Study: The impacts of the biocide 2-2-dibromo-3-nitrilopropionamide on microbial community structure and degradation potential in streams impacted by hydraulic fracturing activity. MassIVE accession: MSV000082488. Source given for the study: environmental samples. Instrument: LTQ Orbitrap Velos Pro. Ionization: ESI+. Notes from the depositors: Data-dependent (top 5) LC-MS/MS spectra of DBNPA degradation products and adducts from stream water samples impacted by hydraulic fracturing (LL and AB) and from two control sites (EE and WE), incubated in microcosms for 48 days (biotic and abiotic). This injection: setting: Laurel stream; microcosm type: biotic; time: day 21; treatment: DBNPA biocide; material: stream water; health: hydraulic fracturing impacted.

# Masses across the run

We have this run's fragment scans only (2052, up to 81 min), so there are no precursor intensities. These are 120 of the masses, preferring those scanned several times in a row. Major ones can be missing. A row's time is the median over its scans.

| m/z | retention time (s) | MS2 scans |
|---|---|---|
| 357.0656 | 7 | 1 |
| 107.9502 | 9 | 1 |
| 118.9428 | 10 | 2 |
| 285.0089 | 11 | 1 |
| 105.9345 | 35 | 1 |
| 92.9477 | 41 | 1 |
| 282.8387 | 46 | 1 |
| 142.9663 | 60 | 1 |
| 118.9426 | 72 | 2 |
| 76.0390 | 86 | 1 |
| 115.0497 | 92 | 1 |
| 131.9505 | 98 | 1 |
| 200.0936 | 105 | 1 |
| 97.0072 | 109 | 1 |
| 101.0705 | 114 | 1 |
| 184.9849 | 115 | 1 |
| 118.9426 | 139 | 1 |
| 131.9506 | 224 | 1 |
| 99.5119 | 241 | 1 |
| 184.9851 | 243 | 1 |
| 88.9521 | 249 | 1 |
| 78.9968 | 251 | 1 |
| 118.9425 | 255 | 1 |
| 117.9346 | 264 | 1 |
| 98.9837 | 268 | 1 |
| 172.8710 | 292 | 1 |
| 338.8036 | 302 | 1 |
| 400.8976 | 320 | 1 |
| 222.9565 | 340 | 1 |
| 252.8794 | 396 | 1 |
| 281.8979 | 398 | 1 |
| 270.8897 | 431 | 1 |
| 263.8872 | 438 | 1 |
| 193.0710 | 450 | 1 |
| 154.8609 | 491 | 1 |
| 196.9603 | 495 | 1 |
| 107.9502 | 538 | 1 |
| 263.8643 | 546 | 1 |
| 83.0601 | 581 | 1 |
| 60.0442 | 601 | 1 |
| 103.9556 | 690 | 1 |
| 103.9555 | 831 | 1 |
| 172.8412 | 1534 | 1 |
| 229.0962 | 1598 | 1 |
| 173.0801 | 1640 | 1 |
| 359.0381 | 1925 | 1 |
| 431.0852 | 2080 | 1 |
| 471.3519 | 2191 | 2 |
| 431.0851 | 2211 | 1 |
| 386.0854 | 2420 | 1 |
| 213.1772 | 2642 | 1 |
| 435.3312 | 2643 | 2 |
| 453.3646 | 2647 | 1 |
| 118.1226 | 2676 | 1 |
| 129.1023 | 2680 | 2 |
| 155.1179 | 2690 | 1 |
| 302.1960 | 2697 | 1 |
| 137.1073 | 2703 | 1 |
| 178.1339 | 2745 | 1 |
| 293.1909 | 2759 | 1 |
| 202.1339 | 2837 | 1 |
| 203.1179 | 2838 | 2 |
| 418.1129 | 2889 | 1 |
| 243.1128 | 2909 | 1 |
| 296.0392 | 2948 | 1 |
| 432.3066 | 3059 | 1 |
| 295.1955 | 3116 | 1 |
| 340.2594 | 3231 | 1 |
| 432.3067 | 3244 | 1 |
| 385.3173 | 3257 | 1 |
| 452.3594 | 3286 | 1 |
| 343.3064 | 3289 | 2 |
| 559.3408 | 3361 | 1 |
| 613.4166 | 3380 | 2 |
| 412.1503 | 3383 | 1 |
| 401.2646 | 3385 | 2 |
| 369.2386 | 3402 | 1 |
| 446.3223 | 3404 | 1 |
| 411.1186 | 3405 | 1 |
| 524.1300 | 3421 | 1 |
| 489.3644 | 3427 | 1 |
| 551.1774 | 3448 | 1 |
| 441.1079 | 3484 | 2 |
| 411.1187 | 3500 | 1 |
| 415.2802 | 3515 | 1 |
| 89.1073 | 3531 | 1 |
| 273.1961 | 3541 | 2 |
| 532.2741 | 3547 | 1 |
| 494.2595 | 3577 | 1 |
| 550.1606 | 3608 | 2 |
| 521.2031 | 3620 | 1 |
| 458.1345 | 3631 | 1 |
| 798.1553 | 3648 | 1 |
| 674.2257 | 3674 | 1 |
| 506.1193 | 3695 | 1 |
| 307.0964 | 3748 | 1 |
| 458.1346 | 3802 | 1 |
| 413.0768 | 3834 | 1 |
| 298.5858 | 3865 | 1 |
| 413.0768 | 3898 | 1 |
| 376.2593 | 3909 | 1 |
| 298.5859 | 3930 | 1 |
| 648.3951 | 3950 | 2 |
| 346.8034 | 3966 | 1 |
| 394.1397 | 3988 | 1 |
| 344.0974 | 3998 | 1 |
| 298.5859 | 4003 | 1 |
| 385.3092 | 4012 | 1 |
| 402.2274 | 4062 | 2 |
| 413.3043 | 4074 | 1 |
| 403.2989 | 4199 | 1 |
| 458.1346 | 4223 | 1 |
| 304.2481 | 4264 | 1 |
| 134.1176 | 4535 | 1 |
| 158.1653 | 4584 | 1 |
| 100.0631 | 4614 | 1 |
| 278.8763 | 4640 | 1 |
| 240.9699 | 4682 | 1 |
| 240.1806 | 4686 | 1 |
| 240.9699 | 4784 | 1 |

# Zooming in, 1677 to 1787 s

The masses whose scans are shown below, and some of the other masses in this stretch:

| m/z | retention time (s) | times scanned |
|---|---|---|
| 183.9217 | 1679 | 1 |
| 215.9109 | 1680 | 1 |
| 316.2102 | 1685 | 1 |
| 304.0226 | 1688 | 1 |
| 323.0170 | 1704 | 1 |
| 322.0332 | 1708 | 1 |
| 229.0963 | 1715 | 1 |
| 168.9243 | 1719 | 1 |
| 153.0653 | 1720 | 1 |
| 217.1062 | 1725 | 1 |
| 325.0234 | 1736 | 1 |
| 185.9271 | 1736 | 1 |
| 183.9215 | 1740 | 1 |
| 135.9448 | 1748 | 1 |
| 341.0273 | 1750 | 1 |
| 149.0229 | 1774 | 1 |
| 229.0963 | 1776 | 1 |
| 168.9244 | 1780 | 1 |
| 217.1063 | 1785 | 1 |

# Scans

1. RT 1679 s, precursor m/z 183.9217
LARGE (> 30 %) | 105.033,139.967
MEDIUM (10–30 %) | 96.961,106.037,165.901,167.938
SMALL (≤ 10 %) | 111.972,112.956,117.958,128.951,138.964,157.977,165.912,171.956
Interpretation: Likely inorganic or metal-containing ion. Estimated probability 0.80.

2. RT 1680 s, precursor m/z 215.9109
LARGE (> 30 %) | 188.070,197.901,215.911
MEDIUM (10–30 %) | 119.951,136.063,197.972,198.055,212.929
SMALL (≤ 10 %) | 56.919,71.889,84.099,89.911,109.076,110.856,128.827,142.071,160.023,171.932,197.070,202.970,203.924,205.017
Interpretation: Neutral losses: H2O to 197.901. Formula: undetermined. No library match.

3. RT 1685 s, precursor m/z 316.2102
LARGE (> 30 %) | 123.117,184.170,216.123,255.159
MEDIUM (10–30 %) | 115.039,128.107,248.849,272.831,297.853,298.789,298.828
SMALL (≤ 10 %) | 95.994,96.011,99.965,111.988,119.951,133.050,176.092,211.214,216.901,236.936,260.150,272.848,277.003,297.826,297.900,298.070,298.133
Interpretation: Likely formula C16H29NO5 ([M+H]+, ion C16H30NO5+). Estimated probability 0.77. Likely class: Fatty Acyls.
Candidates for C16H29NO5 [M+H]+, with the chance of each: 0.44 COC(=O)CCC(=O)OCCN1C(C)(C)CC(O)CC1(C)C | 0.12 C=C(CC(=O)OC)OOCCN1C(C)(C)CC(O)CC1(C)C | 0.04 COC(=O)CCC(=O)OCCN1C(C)(C)CCC(O)C1(C)C | 0.40 not listed
Annotated peaks: 115.039 C5H7O3+ | 123.117 C9H15+ | 128.107 C7H14NO+ | 133.050 C5H9O4+ | 176.092 C7H14NO4+ | 184.170 C11H22NO+ | 216.123 C10H18NO4+ | 255.159 C14H23O4+ (loss of C2H7NO) | 260.150 C12H22NO5+ (loss of C4H8)

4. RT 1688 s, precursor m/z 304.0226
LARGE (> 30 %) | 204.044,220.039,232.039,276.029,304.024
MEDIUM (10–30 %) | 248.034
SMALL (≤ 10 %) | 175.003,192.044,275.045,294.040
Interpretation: Likely metal adduct ion. Estimated probability 0.57.

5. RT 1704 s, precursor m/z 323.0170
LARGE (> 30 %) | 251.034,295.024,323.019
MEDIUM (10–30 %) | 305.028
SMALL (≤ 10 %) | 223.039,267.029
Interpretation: Neutral losses: CO to 295.024. Candidate ion formulas, none certain: C9H11N2O9S+ 0.19; C11H8N4O6P+ 0.10. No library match.

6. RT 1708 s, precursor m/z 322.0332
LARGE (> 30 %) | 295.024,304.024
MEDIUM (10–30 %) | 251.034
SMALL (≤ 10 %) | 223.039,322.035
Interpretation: Neutral losses: H2O to 304.024, HCN to 295.024. Candidate ion formulas, none certain: C9H12N3O8S+ 0.67. If right, neutral C9H11N3O8S, [M+H]+. If C9H12N3O8S+: assigned product ions: 304.024 C9H10N3O7S+, 295.024 C8H11N2O8S+, 251.034 C7H11N2O6S+. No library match.

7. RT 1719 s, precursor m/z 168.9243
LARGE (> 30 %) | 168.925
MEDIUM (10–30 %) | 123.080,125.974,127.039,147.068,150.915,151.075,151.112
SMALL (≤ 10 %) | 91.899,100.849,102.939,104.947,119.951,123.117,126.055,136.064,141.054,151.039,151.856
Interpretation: Neutral losses: H2O to 150.915. Formula: undetermined. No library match.

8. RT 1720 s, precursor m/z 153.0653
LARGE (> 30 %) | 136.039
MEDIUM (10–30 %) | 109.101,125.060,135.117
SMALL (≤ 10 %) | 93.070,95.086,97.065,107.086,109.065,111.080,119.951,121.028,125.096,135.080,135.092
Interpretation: Likely formula C7H8N2O2 ([M+H]+, ion C7H9N2O2+). Estimated probability 0.96.
Candidates for C7H8N2O2 [M+H]+, with the chance of each: 0.12 N1-Methyl-4-pyridone-3-carboxamide, Cn1ccc(=O)c(C(N)=O)c1 | 0.12 2-aminooxybenzamide, NOc1ccccc1C(N)=O | 0.05 2-hydroxybenzohydrazide, NNC(=O)c1ccccc1O | 0.05 1,3-benzodioxole-2,2-diamine, NC1(N)Oc2ccccc2O1 | 0.66 not listed
Annotated peaks: 136.039 C7H6NO2+ (loss of NH3)

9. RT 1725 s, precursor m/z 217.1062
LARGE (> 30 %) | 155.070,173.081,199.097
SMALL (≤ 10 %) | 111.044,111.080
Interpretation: Ion formula probably C10H17O5+. This spectrum alone may not be enough to confirm it. Estimated probability 0.76.
Candidates, with the chance of each: 0.10 bis(2-hydroxyethyl) hexanedioate, O=C(CCCCC(=O)OCCO)OCCO as [M+H-H2O]+ | 0.10 Lactone G (AA-DEG), O=C1CCCCC(=O)OCCOCCO1 as [M+H]+ | 0.07 6-[2-(2-hydroxyethoxy)ethoxy]-6-oxohexanoic acid, O=C(O)CCCCC(=O)OCCOCCO as [M+H-H2O]+ | 0.73 not listed
Annotated peaks: 111.044 C6H7O2+ | 111.080 C7H11O+ | 155.070 C8H11O3+ (loss of C2H6O2) | 173.081 C8H13O4+ (loss of C2H4O) | 199.097 C10H15O4+ (loss of H2O)

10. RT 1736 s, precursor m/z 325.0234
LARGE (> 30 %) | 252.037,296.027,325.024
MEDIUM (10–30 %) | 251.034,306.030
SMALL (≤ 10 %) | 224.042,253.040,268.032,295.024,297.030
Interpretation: Likely metal adduct ion. Estimated probability 0.61.

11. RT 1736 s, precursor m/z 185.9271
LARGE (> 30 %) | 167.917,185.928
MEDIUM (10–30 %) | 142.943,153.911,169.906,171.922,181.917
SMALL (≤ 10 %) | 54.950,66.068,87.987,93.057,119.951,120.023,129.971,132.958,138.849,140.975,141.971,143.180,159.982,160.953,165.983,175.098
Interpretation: Likely inorganic or metal-containing ion. Estimated probability 0.80.

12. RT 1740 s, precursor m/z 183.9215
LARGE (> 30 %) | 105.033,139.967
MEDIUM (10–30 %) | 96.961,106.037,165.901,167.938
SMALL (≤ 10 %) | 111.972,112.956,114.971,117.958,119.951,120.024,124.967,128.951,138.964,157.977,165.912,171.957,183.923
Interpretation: Likely inorganic or metal-containing ion. Estimated probability 0.80.

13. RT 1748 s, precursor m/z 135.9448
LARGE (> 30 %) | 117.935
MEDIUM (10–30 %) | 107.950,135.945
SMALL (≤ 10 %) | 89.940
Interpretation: Likely inorganic or metal-containing ion. Estimated probability 0.80.

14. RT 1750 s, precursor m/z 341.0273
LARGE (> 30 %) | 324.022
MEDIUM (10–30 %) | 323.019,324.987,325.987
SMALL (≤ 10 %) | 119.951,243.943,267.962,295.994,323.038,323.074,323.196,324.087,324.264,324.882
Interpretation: Candidate ion formulas, none certain: C13H13N2O5S2+ 0.11. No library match.

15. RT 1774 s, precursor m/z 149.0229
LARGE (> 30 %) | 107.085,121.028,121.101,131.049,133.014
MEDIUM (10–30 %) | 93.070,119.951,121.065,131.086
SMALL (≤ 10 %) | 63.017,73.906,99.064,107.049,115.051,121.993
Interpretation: Ion formula probably C8H5O3+. This spectrum alone may not be enough to confirm it. Some main peaks are unassigned, so the spectrum may be mixed.

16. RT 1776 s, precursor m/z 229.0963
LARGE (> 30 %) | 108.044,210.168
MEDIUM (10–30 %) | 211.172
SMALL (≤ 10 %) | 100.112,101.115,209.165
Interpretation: Ion formula probably C13H13N2O2+. Estimated probability 0.65.
Annotated peaks: 108.044 C6H6NO+

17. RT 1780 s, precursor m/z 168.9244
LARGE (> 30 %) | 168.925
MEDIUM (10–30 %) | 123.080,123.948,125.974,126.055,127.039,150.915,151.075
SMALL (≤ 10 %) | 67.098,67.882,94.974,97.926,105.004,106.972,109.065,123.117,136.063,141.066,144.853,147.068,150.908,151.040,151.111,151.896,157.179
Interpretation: Neutral losses: H2O to 150.915. Formula: undetermined. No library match.

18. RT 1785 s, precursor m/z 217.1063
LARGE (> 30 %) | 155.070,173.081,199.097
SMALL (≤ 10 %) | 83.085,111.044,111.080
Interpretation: Ion formula probably C10H17O5+. This spectrum alone may not be enough to confirm it. Estimated probability 0.75.
Candidates, with the chance of each: 0.10 bis(2-hydroxyethyl) hexanedioate, O=C(CCCCC(=O)OCCO)OCCO as [M+H-H2O]+ | 0.10 Lactone G (AA-DEG), O=C1CCCCC(=O)OCCOCCO1 as [M+H]+ | 0.07 6-[2-(2-hydroxyethoxy)ethoxy]-6-oxohexanoic acid, O=C(O)CCCCC(=O)OCCOCCO as [M+H-H2O]+ | 0.73 not listed
Annotated peaks: 111.044 C6H7O2+ | 111.080 C7H11O+ | 155.070 C8H11O3+ (loss of C2H6O2) | 173.081 C8H13O4+ (loss of C2H4O) | 199.097 C10H15O4+ (loss of H2O)

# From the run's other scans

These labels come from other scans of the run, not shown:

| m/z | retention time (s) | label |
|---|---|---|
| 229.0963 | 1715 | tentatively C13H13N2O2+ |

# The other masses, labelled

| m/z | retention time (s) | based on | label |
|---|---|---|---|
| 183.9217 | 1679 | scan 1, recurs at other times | probably an inorganic or metal-containing ion (perhaps background, or a peak's tail) |
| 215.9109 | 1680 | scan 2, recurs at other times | unknown (perhaps background, or a peak's tail) |
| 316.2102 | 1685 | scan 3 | probably C16H29NO5 [M+H]+ |
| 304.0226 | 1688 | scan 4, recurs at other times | probably a metal adduct ion (perhaps background, or a peak's tail) |
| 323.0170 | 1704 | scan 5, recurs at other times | unknown (perhaps background, or a peak's tail) |
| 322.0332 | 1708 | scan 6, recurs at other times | unknown (perhaps background, or a peak's tail) |
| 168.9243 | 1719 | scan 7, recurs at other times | unknown (perhaps background, or a peak's tail) |
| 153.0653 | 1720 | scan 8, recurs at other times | probably C7H8N2O2 [M+H]+ (perhaps background, or a peak's tail) |
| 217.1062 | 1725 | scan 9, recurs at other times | tentatively C10H17O5+ (perhaps background, or a peak's tail) |
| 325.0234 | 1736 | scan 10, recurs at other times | probably a metal adduct ion (perhaps background, or a peak's tail) |
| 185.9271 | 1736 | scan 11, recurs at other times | probably an inorganic or metal-containing ion (perhaps background, or a peak's tail) |
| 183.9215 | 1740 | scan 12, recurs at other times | probably an inorganic or metal-containing ion (perhaps background, or a peak's tail) |
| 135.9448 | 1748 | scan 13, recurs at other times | probably an inorganic or metal-containing ion (perhaps background, or a peak's tail) |
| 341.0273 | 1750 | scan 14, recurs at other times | unknown (perhaps background, or a peak's tail) |
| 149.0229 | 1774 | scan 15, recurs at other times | tentatively C8H5O3+ (the spectrum may be mixed) (perhaps background, or a peak's tail) |
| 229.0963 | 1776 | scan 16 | tentatively C13H13N2O2+ |
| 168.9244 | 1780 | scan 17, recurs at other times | unknown (perhaps background, or a peak's tail) |
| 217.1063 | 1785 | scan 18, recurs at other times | tentatively C10H17O5+ (perhaps background, or a peak's tail) |